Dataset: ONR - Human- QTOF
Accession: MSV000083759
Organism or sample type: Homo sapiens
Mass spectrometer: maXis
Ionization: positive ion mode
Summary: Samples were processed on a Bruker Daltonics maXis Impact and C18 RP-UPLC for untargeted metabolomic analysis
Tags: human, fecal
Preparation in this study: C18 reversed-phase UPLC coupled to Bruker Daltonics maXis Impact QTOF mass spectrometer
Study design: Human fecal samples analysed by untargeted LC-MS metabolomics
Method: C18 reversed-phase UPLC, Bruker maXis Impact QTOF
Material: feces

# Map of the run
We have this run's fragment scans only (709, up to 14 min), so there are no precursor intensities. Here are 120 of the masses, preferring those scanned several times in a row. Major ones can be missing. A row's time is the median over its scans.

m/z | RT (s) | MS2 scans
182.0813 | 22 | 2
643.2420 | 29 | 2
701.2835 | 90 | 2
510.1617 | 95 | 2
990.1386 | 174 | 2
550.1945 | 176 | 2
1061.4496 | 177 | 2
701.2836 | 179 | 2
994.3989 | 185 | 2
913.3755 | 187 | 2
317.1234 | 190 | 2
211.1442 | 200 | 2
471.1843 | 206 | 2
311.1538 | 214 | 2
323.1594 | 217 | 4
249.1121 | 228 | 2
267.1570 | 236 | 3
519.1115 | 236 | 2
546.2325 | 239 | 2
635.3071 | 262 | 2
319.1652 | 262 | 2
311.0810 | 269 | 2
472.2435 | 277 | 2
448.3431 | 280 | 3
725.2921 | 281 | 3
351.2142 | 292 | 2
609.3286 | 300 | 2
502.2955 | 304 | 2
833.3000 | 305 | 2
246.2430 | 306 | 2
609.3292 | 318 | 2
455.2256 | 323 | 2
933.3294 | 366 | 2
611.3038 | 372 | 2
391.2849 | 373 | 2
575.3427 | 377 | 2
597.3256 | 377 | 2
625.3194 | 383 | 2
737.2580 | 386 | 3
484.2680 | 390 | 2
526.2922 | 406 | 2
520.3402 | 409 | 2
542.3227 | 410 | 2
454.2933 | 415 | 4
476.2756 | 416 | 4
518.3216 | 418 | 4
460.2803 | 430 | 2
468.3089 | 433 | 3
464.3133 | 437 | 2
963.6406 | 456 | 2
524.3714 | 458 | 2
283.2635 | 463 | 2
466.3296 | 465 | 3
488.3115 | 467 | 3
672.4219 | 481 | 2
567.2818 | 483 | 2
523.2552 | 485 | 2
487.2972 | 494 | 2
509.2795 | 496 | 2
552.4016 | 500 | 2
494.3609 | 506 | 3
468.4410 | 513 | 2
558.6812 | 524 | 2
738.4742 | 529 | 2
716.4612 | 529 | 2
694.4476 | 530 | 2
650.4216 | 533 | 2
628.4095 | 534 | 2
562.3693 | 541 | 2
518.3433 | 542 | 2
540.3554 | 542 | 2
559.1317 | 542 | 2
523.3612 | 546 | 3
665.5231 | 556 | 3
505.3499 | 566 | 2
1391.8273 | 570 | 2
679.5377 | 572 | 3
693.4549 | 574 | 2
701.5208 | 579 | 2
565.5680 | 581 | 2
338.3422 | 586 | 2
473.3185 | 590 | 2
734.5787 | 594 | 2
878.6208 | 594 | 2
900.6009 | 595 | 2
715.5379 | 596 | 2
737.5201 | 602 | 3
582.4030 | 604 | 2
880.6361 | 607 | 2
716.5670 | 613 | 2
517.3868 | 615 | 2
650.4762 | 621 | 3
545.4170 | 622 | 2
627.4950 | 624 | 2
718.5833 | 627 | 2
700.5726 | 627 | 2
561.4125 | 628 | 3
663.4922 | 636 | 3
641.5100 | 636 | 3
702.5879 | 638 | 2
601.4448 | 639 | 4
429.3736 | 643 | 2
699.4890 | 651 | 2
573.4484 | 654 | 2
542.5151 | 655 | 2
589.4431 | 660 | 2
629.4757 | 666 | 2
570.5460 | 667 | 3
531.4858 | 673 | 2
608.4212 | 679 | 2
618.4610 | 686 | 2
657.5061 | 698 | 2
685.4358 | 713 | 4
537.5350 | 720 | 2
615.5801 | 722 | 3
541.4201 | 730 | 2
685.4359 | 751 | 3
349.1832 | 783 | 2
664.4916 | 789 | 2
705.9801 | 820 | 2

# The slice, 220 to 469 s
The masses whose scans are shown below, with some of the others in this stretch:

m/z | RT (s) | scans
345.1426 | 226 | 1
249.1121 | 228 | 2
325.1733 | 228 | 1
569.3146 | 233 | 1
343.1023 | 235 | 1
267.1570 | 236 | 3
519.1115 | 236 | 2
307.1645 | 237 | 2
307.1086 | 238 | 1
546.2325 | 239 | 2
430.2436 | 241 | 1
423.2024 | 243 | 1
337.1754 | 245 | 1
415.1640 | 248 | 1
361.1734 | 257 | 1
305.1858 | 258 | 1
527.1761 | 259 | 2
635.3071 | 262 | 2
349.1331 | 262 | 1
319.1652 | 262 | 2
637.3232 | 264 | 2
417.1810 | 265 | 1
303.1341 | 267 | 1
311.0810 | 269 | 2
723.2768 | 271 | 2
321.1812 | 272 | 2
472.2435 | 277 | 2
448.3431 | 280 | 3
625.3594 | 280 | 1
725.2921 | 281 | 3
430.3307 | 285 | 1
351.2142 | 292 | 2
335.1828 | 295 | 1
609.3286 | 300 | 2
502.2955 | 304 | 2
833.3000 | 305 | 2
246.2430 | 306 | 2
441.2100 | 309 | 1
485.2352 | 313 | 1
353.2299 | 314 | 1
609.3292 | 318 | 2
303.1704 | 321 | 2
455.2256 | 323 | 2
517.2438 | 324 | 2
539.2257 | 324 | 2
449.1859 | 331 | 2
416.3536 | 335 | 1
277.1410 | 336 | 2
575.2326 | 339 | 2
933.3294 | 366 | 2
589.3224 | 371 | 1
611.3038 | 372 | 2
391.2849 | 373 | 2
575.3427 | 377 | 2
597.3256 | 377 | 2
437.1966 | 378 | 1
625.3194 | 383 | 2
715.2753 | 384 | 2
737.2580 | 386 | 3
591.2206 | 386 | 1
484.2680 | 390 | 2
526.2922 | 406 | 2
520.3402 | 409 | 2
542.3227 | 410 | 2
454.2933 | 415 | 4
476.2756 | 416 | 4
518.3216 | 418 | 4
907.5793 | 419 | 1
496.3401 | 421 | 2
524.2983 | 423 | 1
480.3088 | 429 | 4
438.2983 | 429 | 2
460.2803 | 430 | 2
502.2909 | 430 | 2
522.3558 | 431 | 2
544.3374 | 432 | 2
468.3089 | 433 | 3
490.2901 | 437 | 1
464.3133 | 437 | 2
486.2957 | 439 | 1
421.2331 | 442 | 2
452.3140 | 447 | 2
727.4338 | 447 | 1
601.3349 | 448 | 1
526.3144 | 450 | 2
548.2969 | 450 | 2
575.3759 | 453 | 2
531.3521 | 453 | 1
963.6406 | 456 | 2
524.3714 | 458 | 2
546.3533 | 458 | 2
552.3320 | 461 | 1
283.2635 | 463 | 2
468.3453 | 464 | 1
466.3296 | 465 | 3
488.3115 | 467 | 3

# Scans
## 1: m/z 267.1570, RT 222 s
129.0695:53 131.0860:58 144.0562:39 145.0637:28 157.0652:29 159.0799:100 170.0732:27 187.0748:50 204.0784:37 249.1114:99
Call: Tentative composition C13H24NaO4+. A better scan would help confirm this.

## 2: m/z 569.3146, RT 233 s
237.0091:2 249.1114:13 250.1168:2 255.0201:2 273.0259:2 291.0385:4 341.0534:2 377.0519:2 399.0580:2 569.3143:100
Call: Ion formula C24H50NaO13+; adduct and structure open. Another ion of the same compound would help confirm this.

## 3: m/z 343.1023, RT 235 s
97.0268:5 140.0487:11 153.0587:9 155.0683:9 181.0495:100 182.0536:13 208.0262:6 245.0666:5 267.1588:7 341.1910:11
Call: Likely formula C15H20O10 ([M+H-H2O]+, ion C15H19O9+). A better scan would help confirm this. Confidence 0.76.
Ranked candidates for C15H20O10 [M+H-H2O]+: COc1cc(C(=O)OCC2OC(O)C(O)C(O)C2O)cc(OC)c1O: 41%; Benzoic acid + 1O, 2MeO, O-Hex, COc1cc(C(=O)OC2OC(CO)C(O)C(O)C2O)cc(OC)c1O: 7%; COc1cc(C(=O)OC2C(O)OC(CO)C(O)C2O)cc(OC)c1O: 3%; other: 49%
Assigned peaks: 181.0495: C9H9O4+; 245.0666: C10H13O7+

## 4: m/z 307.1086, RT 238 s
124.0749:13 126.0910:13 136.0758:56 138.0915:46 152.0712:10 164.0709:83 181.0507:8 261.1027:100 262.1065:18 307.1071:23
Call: Likely formula C18H14N2O3 ([M+H]+, ion C18H15N2O3+). Confidence 0.83.
Assigned peaks: 136.0758: C8H10NO+; 152.0712: C8H10NO2+; 164.0709: C9H10NO2+; 261.1027: C17H13N2O+; 307.1071: C18H15N2O3+ precursor

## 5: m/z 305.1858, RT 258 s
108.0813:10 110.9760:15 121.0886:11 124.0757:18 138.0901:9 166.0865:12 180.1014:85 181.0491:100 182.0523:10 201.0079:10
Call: Tentative composition C17H25N2O3+. Much of the strong signal is not assigned to this ion.

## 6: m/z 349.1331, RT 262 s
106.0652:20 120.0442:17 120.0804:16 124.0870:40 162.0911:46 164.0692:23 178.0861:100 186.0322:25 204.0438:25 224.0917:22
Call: Likely formula C16H20N4O3S ([M+H]+, ion C16H21N4O3S+). Confidence 0.96. Class: Benzene and substituted derivatives.
Ranked candidates for C16H20N4O3S [M+H]+: CC(=O)CCNc1ccc(S(=O)(=O)Nc2nc(C)cc(C)n2)cc1 (in silico): 10%; other: 90%
Assigned peaks: 106.0652: C7H8N+; 120.0442: C7H6NO+; 120.0804: C8H10N+; 124.0870: C6H10N3+; 162.0911: C10H12NO+; 164.0692: C7H8N4O+•; 178.0861: C10H12NO2+; 186.0322: C11H6O3+•

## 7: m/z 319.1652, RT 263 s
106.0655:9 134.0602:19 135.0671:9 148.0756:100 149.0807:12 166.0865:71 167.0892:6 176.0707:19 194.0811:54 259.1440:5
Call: Ion formula C17H23N2O4+; adduct and structure open. Confidence 0.99.
Assigned peaks: 106.0655: C7H8N+; 134.0602: C8H8NO+; 148.0756: C9H10NO+; 166.0865: C9H12NO2+; 176.0707: C10H10NO2+; 194.0811: C10H12NO3+; 259.1440: C15H19N2O2+

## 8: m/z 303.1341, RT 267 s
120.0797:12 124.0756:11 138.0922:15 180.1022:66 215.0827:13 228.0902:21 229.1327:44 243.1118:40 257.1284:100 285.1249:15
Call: Likely formula C16H18N2O4 ([M+H]+, ion C16H19N2O4+). Confidence 0.95.
Assigned peaks: 124.0756: C7H10NO+; 138.0922: C8H12NO+; 180.1022: C10H14NO2+; 228.0902: C13H12N2O2+•; 229.1327: C14H17N2O+; 257.1284: C15H17N2O2+

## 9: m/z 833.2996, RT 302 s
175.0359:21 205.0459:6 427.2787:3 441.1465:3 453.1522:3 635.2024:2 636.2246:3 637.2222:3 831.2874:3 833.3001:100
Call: Likely formula C42H50O16 ([M+Na]+, ion C42H50NaO16+). A better scan would help confirm this. Confidence 0.79.
Ranked candidates for C42H50O16 [M+Na]+: COc1cc(C(O)C(CO)Oc2c(OC)cc(C3OCC4C(c5cc(OC)c(OC(CO)C(O)c6ccc(O)c(OC)c6)c(OC)c5)OCC34)cc2OC)ccc1O: 16%; COc1cc(C(O)C(CO)Oc2ccc(C(O)C(CO)Oc3c(OC)cc(C4OCC5C(c6cc(OC)c(O)c(OC)c6)OCC45)cc3OC)cc2OC)ccc1O: 4%; COc1cc(C(O)C(CO)Oc2c(OC)cc(C(O)C(CO)Oc3c(OC)cc(C4Oc5c(OC)cc(C=CCO)cc5C4CO)cc3OC)cc2OC)ccc1O: 3%; COc1cc(C(O)C(CO)Oc2c(OC)cc(C3OCC4C(c5cc(OC)c(OC(CO)C(O)c6cccc(O)c6OC)c(OC)c5)OCC34)cc2OC)ccc1O: 3%; other: 74%
Assigned peaks: 175.0359: C8H8NaO3+; 453.1522: C23H26NaO8+; 833.3001: C42H50NaO16+ precursor

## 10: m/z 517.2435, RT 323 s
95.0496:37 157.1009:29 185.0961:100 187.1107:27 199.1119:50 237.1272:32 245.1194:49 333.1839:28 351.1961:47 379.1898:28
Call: Likely formula C28H36O9 ([M+H]+, ion C28H37O9+). Confidence 0.95.
Assigned peaks: 95.0496: C6H7O+; 157.1009: C12H13+; 185.0961: C13H13O+; 199.1119: C14H15O+; 237.1272: C17H17O+; 333.1839: C23H25O2+; 351.1961: C23H27O3+; 379.1898: C24H27O4+

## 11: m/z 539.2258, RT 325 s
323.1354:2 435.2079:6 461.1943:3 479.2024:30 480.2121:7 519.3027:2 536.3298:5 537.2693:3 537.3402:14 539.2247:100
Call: Comes out with scan 10, and together they fit one molecule, C28H36O9, as [M+H]+ there and [M+Na]+ here. That would make the ion C28H36NaO9+.

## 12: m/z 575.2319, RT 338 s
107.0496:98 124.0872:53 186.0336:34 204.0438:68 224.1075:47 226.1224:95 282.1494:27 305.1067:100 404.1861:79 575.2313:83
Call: Low-mass fragments fit 124.0872 C6H10N3+, 107.0496 C7H7O+.

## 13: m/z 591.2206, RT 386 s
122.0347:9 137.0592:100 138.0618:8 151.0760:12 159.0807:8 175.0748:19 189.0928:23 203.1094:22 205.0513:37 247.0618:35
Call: Low-mass fragments fit 151.0760 C9H11O2+, 122.0347 C5H4N3O+.

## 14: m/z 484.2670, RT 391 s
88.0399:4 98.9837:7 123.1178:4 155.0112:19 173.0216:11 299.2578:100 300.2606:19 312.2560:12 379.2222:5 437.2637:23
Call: Ion formula C21H43NO9P+; adduct and structure open. Confidence 1.00. Class: Glycerophospholipids.
Assigned peaks: 98.9837: H4O4P+; 155.0112: C3H8O5P+; 173.0216: C3H10O6P+; 299.2578: C18H35O3+

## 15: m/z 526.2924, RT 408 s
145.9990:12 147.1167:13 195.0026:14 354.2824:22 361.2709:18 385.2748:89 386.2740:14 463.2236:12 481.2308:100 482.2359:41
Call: Ion formula C27H45NO7P+; adduct and structure open. A better scan would help confirm this.

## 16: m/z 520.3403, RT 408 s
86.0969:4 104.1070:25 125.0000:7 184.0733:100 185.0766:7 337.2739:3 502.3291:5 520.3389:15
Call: lysophosphatidylcholine; LPC 18:2; C26H50NO7P; [M+H]+. The chain is known only by its carbons and double bonds.
Assigned peaks: 86.0969: C5H12N+; 104.1070: C5H14NO+; 125.0000: C2H6O4P+; 184.0733: C5H15NO4P+; 502.3291: C26H49NO6P+; 520.3389: C26H51NO7P+ precursor

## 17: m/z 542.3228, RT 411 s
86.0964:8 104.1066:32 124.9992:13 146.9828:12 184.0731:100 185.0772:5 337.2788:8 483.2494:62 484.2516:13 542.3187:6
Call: Appears at about the same time as scan 16, and the two masses fit one molecule, C26H50NO7P, as [M+H]+ there and [M+Na]+ here. So this ion is probably C26H50NNaO7P+.
Assigned peaks: 86.0964: C5H12N+; 104.1066: C5H14NO+; 146.9828: C2H5NaO4P+; 483.2494: C23H41NaO7P+; 542.3187: C26H50NNaO7P+ precursor

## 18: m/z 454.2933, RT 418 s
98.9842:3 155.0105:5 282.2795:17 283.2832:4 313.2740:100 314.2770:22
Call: Fragments are those of a lysophosphatidylethanolamine. Mass fits LPE 16:0, C21H44NO7P, as [M+H]+.
Assigned peaks: 155.0105: C3H8O5P+; 282.2795: C18H36NO+; 313.2740: C19H37O3+

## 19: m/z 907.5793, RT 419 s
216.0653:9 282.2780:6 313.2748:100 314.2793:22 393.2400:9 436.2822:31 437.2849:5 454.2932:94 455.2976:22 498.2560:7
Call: Appears at about the same time as scan 18, and the two masses fit one molecule, C21H44NO7P, as [M+H]+ there and [2M+H]+ here. That would make the ion C42H89N2O14P2+.
Assigned peaks: 216.0653: C12H10NO3+; 313.2748: C19H37O3+; 436.2822: C21H43NO6P+; 454.2932: C21H45NO7P+

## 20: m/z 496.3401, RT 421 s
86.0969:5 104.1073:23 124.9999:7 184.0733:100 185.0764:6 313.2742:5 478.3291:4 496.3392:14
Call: [M+H]+ of LPC 16:0, C24H50NO7P (rule-based lipid annotation).
Assigned peaks: 86.0969: C5H12N+; 104.1073: C5H14NO+; 124.9999: C2H6O4P+; 184.0733: C5H15NO4P+; 313.2742: C19H37O3+; 478.3291: C24H49NO6P+; 496.3392: C24H51NO7P+ precursor

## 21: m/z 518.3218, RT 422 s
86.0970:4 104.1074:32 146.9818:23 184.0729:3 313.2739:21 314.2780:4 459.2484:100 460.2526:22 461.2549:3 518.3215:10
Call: Comes out with scan 20, and the two masses fit one molecule, C24H50NO7P, as [M+H]+ there and [M+Na]+ here. [M+Na]+ of C24H50NO7P. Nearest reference: LPC 16:0; the fit is partial. Class: lysophosphatidylcholine.
Assigned peaks: 86.0970: C5H12N+; 104.1074: C5H14NO+; 146.9818: C2H5NaO4P+; 313.2739: C19H37O3+; 459.2484: C21H41NaO7P+; 518.3215: C24H50NNaO7P+ precursor

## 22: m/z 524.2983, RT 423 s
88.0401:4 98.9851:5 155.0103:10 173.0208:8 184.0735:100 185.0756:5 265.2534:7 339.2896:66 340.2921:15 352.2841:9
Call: [M+H]+ of LPS 18:1, C24H46NO9P. Confidence 0.99.
Assigned peaks: 88.0401: C3H6NO2+; 98.9851: H4O4P+; 155.0103: C3H8O5P+; 173.0208: C3H10O6P+; 184.0735: C5H15NO4P+; 265.2534: C18H33O+; 339.2896: C21H39O3+; 352.2841: C21H38NO3+

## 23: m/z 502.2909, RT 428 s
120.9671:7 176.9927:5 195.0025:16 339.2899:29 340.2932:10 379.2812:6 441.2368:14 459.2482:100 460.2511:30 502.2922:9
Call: [M+Na]+ of LPE 18:1, C23H46NO7P; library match, given at the level the spectrum supports. Class: lysophosphatidylethanolamine.
Assigned peaks: 176.9927: C3H7NaO5P+; 195.0025: C3H9NaO6P+; 339.2899: C21H39O3+; 379.2812: C21H40NaO4+; 441.2368: C21H39NaO6P+; 459.2482: C21H41NaO7P+; 502.2922: C23H46NNaO7P+ precursor

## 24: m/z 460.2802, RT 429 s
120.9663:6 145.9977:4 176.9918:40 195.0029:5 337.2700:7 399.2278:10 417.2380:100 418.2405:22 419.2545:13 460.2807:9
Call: A weak lead: LPE O-16:1, C21H44NO6P, [M+Na]+. Confidence 0.54.
Assigned peaks: 145.9977: C2H6NNaO3P+; 176.9918: C3H7NaO5P+; 195.0029: C3H9NaO6P+; 399.2278: C19H37NaO5P+; 417.2380: C19H39NaO6P+; 460.2807: C21H44NNaO6P+ precursor

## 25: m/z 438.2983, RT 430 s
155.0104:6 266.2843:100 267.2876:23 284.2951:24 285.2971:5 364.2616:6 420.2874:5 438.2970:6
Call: Appears at about the same time as scan 24, and the two masses fit one molecule, C21H44NO6P, as [M+Na]+ there and [M+H]+ here. C21H44NO6P, seen as [M+H]+: LPE O-16:1. (ether lysophosphatidylethanolamine).
Assigned peaks: 155.0104: C3H8O5P+; 266.2843: C18H36N+; 284.2951: C18H38NO+; 364.2616: C18H39NO4P+; 420.2874: C21H43NO5P+; 438.2970: C21H45NO6P+ precursor

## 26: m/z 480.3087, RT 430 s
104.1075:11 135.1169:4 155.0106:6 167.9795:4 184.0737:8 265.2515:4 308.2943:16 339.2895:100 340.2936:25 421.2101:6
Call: Elutes with scan 23, and the two masses fit one molecule, C23H46NO7P, as [M+Na]+ there and [M+H]+ here. That would make the ion C23H47NO7P+.
Assigned peaks: 104.1075: C5H14NO+; 155.0106: C3H8O5P+; 184.0737: C5H15NO4P+; 308.2943: C20H38NO+; 339.2895: C21H39O3+

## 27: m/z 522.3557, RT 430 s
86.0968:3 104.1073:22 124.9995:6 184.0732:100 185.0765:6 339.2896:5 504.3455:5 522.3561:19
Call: Fragments are those of a lysophosphatidylcholine. Mass fits LPC 18:1, C26H52NO7P, as [M+H]+. The chain is known only by its carbons and double bonds.
Assigned peaks: 104.1073: C5H14NO+; 124.9995: C2H6O4P+; 184.0732: C5H15NO4P+; 339.2896: C21H39O3+; 504.3455: C26H51NO6P+; 522.3561: C26H53NO7P+ precursor

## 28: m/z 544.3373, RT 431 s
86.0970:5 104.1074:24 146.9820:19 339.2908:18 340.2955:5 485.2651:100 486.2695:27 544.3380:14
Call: Appears at about the same time as scan 27, and the two masses fit one molecule, C26H52NO7P, as [M+H]+ there and [M+Na]+ here. So this ion is probably C26H52NNaO7P+.
Assigned peaks: 86.0970: C5H12N+; 104.1074: C5H14NO+; 146.9820: C2H5NaO4P+; 339.2908: C21H39O3+; 485.2651: C23H43NaO7P+; 544.3380: C26H52NNaO7P+ precursor

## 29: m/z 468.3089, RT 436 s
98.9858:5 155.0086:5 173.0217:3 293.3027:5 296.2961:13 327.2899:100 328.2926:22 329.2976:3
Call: Fragments are those of a lysophosphatidylethanolamine. Mass fits LPE 17:0, C22H46NO7P, as [M+H]+. The spectrum gives chain length, not branching or attachment site.
Assigned peaks: 296.2961: C19H38NO+; 327.2899: C20H39O3+

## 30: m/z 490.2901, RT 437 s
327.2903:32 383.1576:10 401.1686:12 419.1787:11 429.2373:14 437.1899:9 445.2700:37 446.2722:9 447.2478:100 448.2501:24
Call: Elutes with scan 29, and the two masses fit one molecule, C22H46NO7P, as [M+H]+ there and [M+Na]+ here. [M+Na]+ of LPE 17:0, C22H46NO7P. Confidence 0.92.
Assigned peaks: 327.2903: C20H39O3+; 429.2373: C20H39NaO6P+; 445.2700: C21H43NaO6P+; 447.2478: C20H41NaO7P+

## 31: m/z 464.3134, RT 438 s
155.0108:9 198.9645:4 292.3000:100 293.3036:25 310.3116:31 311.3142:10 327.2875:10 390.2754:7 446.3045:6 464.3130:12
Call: Likely formula C23H46NO6P ([M+H]+, ion C23H47NO6P+). Confidence 0.98. Class: Glycerophospholipids.
Ranked candidates for C23H46NO6P [M+H]+: CCCCCC=CCC=CCCCCCCCCNCCOP(=O)(O)OCC(O)CO (in silico): 14%; other: 86%
Assigned peaks: 155.0108: C3H8O5P+; 292.3000: C20H38N+; 310.3116: C20H40NO+; 446.3045: C23H45NO5P+; 464.3130: C23H47NO6P+ precursor

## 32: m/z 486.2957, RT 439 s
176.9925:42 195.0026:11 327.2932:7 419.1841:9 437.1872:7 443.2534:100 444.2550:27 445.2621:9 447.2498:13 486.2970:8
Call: Comes out with scan 31, and the two masses fit one molecule, C23H46NO6P, as [M+H]+ there and [M+Na]+ here. Probably LPE O-18:2, C23H46NO6P, as [M+Na]+. Confidence 0.86.
Assigned peaks: 176.9925: C3H7NaO5P+; 195.0026: C3H9NaO6P+; 443.2534: C21H41NaO6P+; 486.2970: C23H46NNaO6P+ precursor

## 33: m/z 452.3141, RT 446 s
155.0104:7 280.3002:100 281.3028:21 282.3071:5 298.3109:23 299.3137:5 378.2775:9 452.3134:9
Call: A weak lead: LPE O-17:1, C22H46NO6P, [M+H]+. Confidence 0.63.
Assigned peaks: 155.0104: C3H8O5P+; 280.3002: C19H38N+; 298.3109: C19H40NO+; 378.2775: C19H41NO4P+; 452.3134: C22H47NO6P+ precursor

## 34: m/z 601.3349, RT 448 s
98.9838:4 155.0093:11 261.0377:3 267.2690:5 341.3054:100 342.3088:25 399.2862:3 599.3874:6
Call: Probably LPI 18:0, C27H53O12P, as [M+H]+. Confidence 0.77.
Assigned peaks: 98.9838: H4O4P+; 267.2690: C18H35O+; 341.3054: C21H41O3+

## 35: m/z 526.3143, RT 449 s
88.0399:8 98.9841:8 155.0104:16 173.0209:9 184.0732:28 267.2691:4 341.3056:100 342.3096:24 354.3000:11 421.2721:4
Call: A weak lead: LPS 18:0, C24H48NO9P, [M+H]+. Confidence 0.57.
Assigned peaks: 88.0399: C3H6NO2+; 98.9841: H4O4P+; 155.0104: C3H8O5P+; 173.0209: C3H10O6P+; 184.0732: C5H15NO4P+; 341.3056: C21H41O3+; 354.3000: C21H40NO3+

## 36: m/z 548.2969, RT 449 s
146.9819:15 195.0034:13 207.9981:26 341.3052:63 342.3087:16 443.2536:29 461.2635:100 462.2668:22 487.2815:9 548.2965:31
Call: Appears at about the same time as scan 35, and together they fit one molecule, C24H48NO9P, as [M+H]+ there and [M+Na]+ here. A weak lead: LPS 18:0, C24H48NO9P, [M+Na]+. Confidence 0.59.
Assigned peaks: 146.9819: C2H5NaO4P+; 195.0034: C3H9NaO6P+; 207.9981: C3H8NNaO6P+; 341.3052: C21H41O3+; 443.2536: C21H41NaO6P+; 461.2635: C21H43NaO7P+; 487.2815: C23H45NaO7P+; 548.2965: C24H48NNaO9P+ precursor

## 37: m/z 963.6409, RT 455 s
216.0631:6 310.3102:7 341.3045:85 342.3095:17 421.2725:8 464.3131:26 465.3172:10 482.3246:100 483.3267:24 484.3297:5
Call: Ion formula C46H97N2O14P2+; adduct and structure open. Confidence 0.95.
Assigned peaks: 216.0631: C5H15NO6P+; 310.3102: C20H40NO+; 341.3045: C21H41O3+; 464.3131: C23H47NO6P+; 482.3246: C23H49NO7P+

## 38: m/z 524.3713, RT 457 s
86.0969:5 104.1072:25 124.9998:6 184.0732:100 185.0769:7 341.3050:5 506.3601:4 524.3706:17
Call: [M+H]+ of LPC 18:0, C26H54NO7P (rule-based lipid annotation). Branching and the place of the chain on the backbone are not determined.
Assigned peaks: 86.0969: C5H12N+; 104.1072: C5H14NO+; 124.9998: C2H6O4P+; 184.0732: C5H15NO4P+; 341.3050: C21H41O3+; 506.3601: C26H53NO6P+; 524.3706: C26H55NO7P+ precursor

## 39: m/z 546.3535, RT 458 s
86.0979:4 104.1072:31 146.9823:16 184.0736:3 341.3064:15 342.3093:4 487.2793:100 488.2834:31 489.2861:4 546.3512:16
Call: Appears at about the same time as scan 38, and the two masses fit one molecule, C26H54NO7P, as [M+H]+ there and [M+Na]+ here. C26H54NO7P, seen as [M+Na]+: LPC 18:0. Belongs to lysophosphatidylcholine.
Assigned peaks: 104.1072: C5H14NO+; 146.9823: C2H5NaO4P+; 341.3064: C21H41O3+; 487.2793: C23H45NaO7P+; 546.3512: C26H54NNaO7P+ precursor

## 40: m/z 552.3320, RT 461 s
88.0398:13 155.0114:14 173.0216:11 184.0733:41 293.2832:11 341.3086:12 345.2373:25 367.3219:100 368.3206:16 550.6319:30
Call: Low-mass fragments fit 88.0398 C3H6NO2+.

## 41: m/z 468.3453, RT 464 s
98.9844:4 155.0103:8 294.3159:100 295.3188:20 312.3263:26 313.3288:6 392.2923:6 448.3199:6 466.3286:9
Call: Probably LPE O-18:0, C23H50NO6P, as [M+H]+. Confidence 0.89.
Assigned peaks: 98.9844: H4O4P+; 155.0103: C3H8O5P+; 294.3159: C20H40N+; 312.3263: C20H42NO+; 392.2923: C20H43NO4P+

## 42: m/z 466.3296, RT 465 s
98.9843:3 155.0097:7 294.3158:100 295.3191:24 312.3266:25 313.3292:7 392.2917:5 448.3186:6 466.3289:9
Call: Likely formula C23H48NO6P ([M+H]+, ion C23H49NO6P+). Confidence 0.98. Class: Glycerophospholipids.
Ranked candidates for C23H48NO6P [M+H]+: CCCCCCCCC=CCCCCCCCCNCCOP(=O)(O)OCC(O)CO (in silico): 9%; other: 91%
Assigned peaks: 155.0097: C3H8O5P+; 294.3158: C20H40N+; 312.3266: C20H42NO+; 392.2917: C20H43NO4P+; 448.3186: C23H47NO5P+; 466.3289: C23H49NO6P+ precursor

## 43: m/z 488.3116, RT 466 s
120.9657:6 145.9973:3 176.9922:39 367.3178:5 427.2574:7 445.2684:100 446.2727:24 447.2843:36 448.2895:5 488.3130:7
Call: Elutes with scan 42, and together they fit one molecule, C23H48NO6P, as [M+H]+ there and [M+Na]+ here. The ion is then C23H48NNaO6P+.
Assigned peaks: 176.9922: C3H7NaO5P+; 367.3178: C21H44NaO3+; 427.2574: C21H41NaO5P+; 445.2684: C21H43NaO6P+; 447.2843: C21H45NaO6P+; 488.3130: C23H48NNaO6P+ precursor

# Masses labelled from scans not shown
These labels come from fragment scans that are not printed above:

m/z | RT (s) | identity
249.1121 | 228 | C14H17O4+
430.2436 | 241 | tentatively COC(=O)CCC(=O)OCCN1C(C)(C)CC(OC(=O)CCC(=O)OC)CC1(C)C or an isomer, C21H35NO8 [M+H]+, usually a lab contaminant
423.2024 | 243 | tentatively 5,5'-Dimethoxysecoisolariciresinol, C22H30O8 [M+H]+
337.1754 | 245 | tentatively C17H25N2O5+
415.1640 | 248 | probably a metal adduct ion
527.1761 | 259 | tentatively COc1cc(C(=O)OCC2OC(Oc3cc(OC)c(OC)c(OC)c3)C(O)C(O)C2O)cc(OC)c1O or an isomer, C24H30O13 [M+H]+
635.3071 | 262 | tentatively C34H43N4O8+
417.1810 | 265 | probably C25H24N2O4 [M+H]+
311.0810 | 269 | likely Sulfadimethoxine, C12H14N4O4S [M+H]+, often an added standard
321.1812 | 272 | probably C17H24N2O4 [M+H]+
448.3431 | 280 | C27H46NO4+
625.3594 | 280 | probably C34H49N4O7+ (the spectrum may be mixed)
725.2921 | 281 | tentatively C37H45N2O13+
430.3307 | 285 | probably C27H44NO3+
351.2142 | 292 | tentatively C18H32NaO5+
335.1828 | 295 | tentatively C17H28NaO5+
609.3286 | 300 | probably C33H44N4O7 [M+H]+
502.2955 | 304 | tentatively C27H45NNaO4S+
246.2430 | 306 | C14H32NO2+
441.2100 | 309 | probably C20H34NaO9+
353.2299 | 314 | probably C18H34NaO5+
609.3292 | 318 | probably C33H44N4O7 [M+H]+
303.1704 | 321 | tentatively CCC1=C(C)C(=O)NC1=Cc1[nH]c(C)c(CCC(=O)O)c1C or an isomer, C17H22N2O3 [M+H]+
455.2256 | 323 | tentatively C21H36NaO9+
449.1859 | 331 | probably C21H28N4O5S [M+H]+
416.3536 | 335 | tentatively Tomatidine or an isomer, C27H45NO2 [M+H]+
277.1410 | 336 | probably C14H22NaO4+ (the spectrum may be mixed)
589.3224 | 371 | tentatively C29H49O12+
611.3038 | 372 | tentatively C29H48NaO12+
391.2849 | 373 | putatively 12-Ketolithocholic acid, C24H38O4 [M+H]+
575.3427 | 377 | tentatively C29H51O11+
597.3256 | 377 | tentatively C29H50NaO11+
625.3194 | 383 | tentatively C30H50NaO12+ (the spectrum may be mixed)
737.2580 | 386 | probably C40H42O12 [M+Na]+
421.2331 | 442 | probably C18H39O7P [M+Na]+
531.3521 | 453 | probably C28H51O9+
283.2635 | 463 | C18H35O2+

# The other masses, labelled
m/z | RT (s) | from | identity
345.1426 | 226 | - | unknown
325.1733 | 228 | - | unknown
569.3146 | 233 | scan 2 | probably C24H50NaO13+
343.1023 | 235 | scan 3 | probably C15H20O10 [M+H-H2O]+
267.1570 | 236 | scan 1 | tentatively C13H24NaO4+
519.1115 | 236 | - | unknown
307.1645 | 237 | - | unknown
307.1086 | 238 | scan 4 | probably C18H14N2O3 [M+H]+
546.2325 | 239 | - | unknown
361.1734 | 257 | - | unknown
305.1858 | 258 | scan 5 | tentatively C17H25N2O3+ (the spectrum may be mixed)
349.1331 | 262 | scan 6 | probably C16H20N4O3S [M+H]+
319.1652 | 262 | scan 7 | C17H23N2O4+
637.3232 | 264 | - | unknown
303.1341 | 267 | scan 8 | probably C16H18N2O4 [M+H]+
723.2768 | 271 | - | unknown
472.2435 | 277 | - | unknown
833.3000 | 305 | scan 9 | probably C42H50O16 [M+Na]+
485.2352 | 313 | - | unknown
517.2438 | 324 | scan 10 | probably C28H36O9 [M+H]+
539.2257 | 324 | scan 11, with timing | probably [M+Na]+ of the molecule that gives 517.2438 (C28H36O9)
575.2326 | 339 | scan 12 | unknown
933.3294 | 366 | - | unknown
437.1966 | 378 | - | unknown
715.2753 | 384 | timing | probably [M+H]+ of the molecule that gives 737.2580 (C40H42O12)
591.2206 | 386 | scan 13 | unknown
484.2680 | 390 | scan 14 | C21H43NO9P+
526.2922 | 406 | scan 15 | probably C27H45NO7P+
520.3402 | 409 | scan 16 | LPC 18:2, C26H50NO7P [M+H]+
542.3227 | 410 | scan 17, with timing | probably [M+Na]+ of the molecule that gives 520.3402 (LPC 18:2)
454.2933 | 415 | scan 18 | LPE 16:0, C21H44NO7P [M+H]+
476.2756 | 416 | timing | probably [M+Na]+ of the molecule that gives 454.2933 (LPE 16:0)
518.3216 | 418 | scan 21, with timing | probably [M+Na]+ of the molecule that gives 496.3401 (LPC 16:0)
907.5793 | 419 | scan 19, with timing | probably [2M+H]+ of the molecule that gives 454.2933 (LPE 16:0)
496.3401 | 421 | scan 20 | LPC 16:0, C24H50NO7P [M+H]+
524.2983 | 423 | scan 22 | LPS 18:1, C24H46NO9P [M+H]+
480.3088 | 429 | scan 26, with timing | probably [M+H]+ of the molecule that gives 502.2909 (putatively LPE 18:1)
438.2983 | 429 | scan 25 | putatively LPE O-16:1, C21H44NO6P [M+H]+
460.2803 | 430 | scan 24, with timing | probably [M+Na]+ of the molecule that gives 438.2983 (putatively LPE O-16:1)
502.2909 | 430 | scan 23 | putatively LPE 18:1, C23H46NO7P [M+Na]+
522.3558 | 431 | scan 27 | LPC 18:1, C26H52NO7P [M+H]+
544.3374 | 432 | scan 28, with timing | probably [M+Na]+ of the molecule that gives 522.3558 (LPC 18:1)
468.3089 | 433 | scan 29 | LPE 17:0, C22H46NO7P [M+H]+
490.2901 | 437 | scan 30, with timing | probably [M+Na]+ of the molecule that gives 468.3089 (LPE 17:0)
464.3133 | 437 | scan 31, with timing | probably [M+H]+ of the molecule that gives 486.2957 (likely LPE O-18:2)
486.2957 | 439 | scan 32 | likely LPE O-18:2, C23H46NO6P [M+Na]+
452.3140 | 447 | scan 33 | tentatively LPE O-17:1, C22H46NO6P [M+H]+
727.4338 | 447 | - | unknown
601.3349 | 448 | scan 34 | likely LPI 18:0, C27H53O12P [M+H]+
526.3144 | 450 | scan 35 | tentatively LPS 18:0, C24H48NO9P [M+H]+
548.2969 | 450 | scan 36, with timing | probably [M+Na]+ of the molecule that gives 526.3144 (tentatively LPS 18:0)
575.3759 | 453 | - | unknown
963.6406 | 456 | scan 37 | C46H97N2O14P2+
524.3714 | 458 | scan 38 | LPC 18:0, C26H54NO7P [M+H]+
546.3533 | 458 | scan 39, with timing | probably [M+Na]+ of the molecule that gives 524.3714 (LPC 18:0)
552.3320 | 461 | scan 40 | unknown
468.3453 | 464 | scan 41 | likely LPE O-18:0, C23H50NO6P [M+H]+
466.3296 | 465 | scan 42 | probably C23H48NO6P [M+H]+
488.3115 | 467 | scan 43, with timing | probably [M+Na]+ of the molecule that gives 466.3296 (C23H48NO6P)

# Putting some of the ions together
- At 324 s, 2 masses probably come from one molecule, C28H36O9: 517.2438 [M+H]+ and 539.2257 [M+Na]+.
- At 386 s, 2 masses probably come from one molecule, C40H42O12: 737.2580 [M+Na]+ and 715.2753 [M+H]+.
- At 409 s, 2 masses probably come from one molecule, LPC 18:2 (C26H50NO7P): 520.3402 [M+H]+ and 542.3227 [M+Na]+.
- At 415 s, 3 masses probably come from one molecule, LPE 16:0 (C21H44NO7P): 454.2933 [M+H]+, 476.2756 [M+Na]+ and 907.5793 [2M+H]+.
- At 421 s, 2 masses probably come from one molecule, LPC 16:0 (C24H50NO7P): 496.3401 [M+H]+ and 518.3216 [M+Na]+.
- At 429 s, 2 masses probably come from one molecule, putatively LPE O-16:1 (C21H44NO6P): 438.2983 [M+H]+ and 460.2803 [M+Na]+.
- At 430 s, 2 masses probably come from one molecule, putatively LPE 18:1 (C23H46NO7P): 502.2909 [M+Na]+ and 480.3088 [M+H]+.
- At 431 s, 2 masses probably come from one molecule, LPC 18:1 (C26H52NO7P): 522.3558 [M+H]+ and 544.3374 [M+Na]+.
- At 433 s, 2 masses probably come from one molecule, LPE 17:0 (C22H46NO7P): 468.3089 [M+H]+ and 490.2901 [M+Na]+.
- At 439 s, 2 masses probably come from one molecule, likely LPE O-18:2 (C23H46NO6P): 486.2957 [M+Na]+ and 464.3133 [M+H]+.
- At 450 s, 2 masses probably come from one molecule, tentatively LPS 18:0 (C24H48NO9P): 526.3144 [M+H]+ and 548.2969 [M+Na]+.
- At 458 s, 2 masses probably come from one molecule, LPC 18:0 (C26H54NO7P): 524.3714 [M+H]+ and 546.3533 [M+Na]+.
- At 465 s, 2 masses probably come from one molecule, C23H48NO6P: 466.3296 [M+H]+ and 488.3115 [M+Na]+.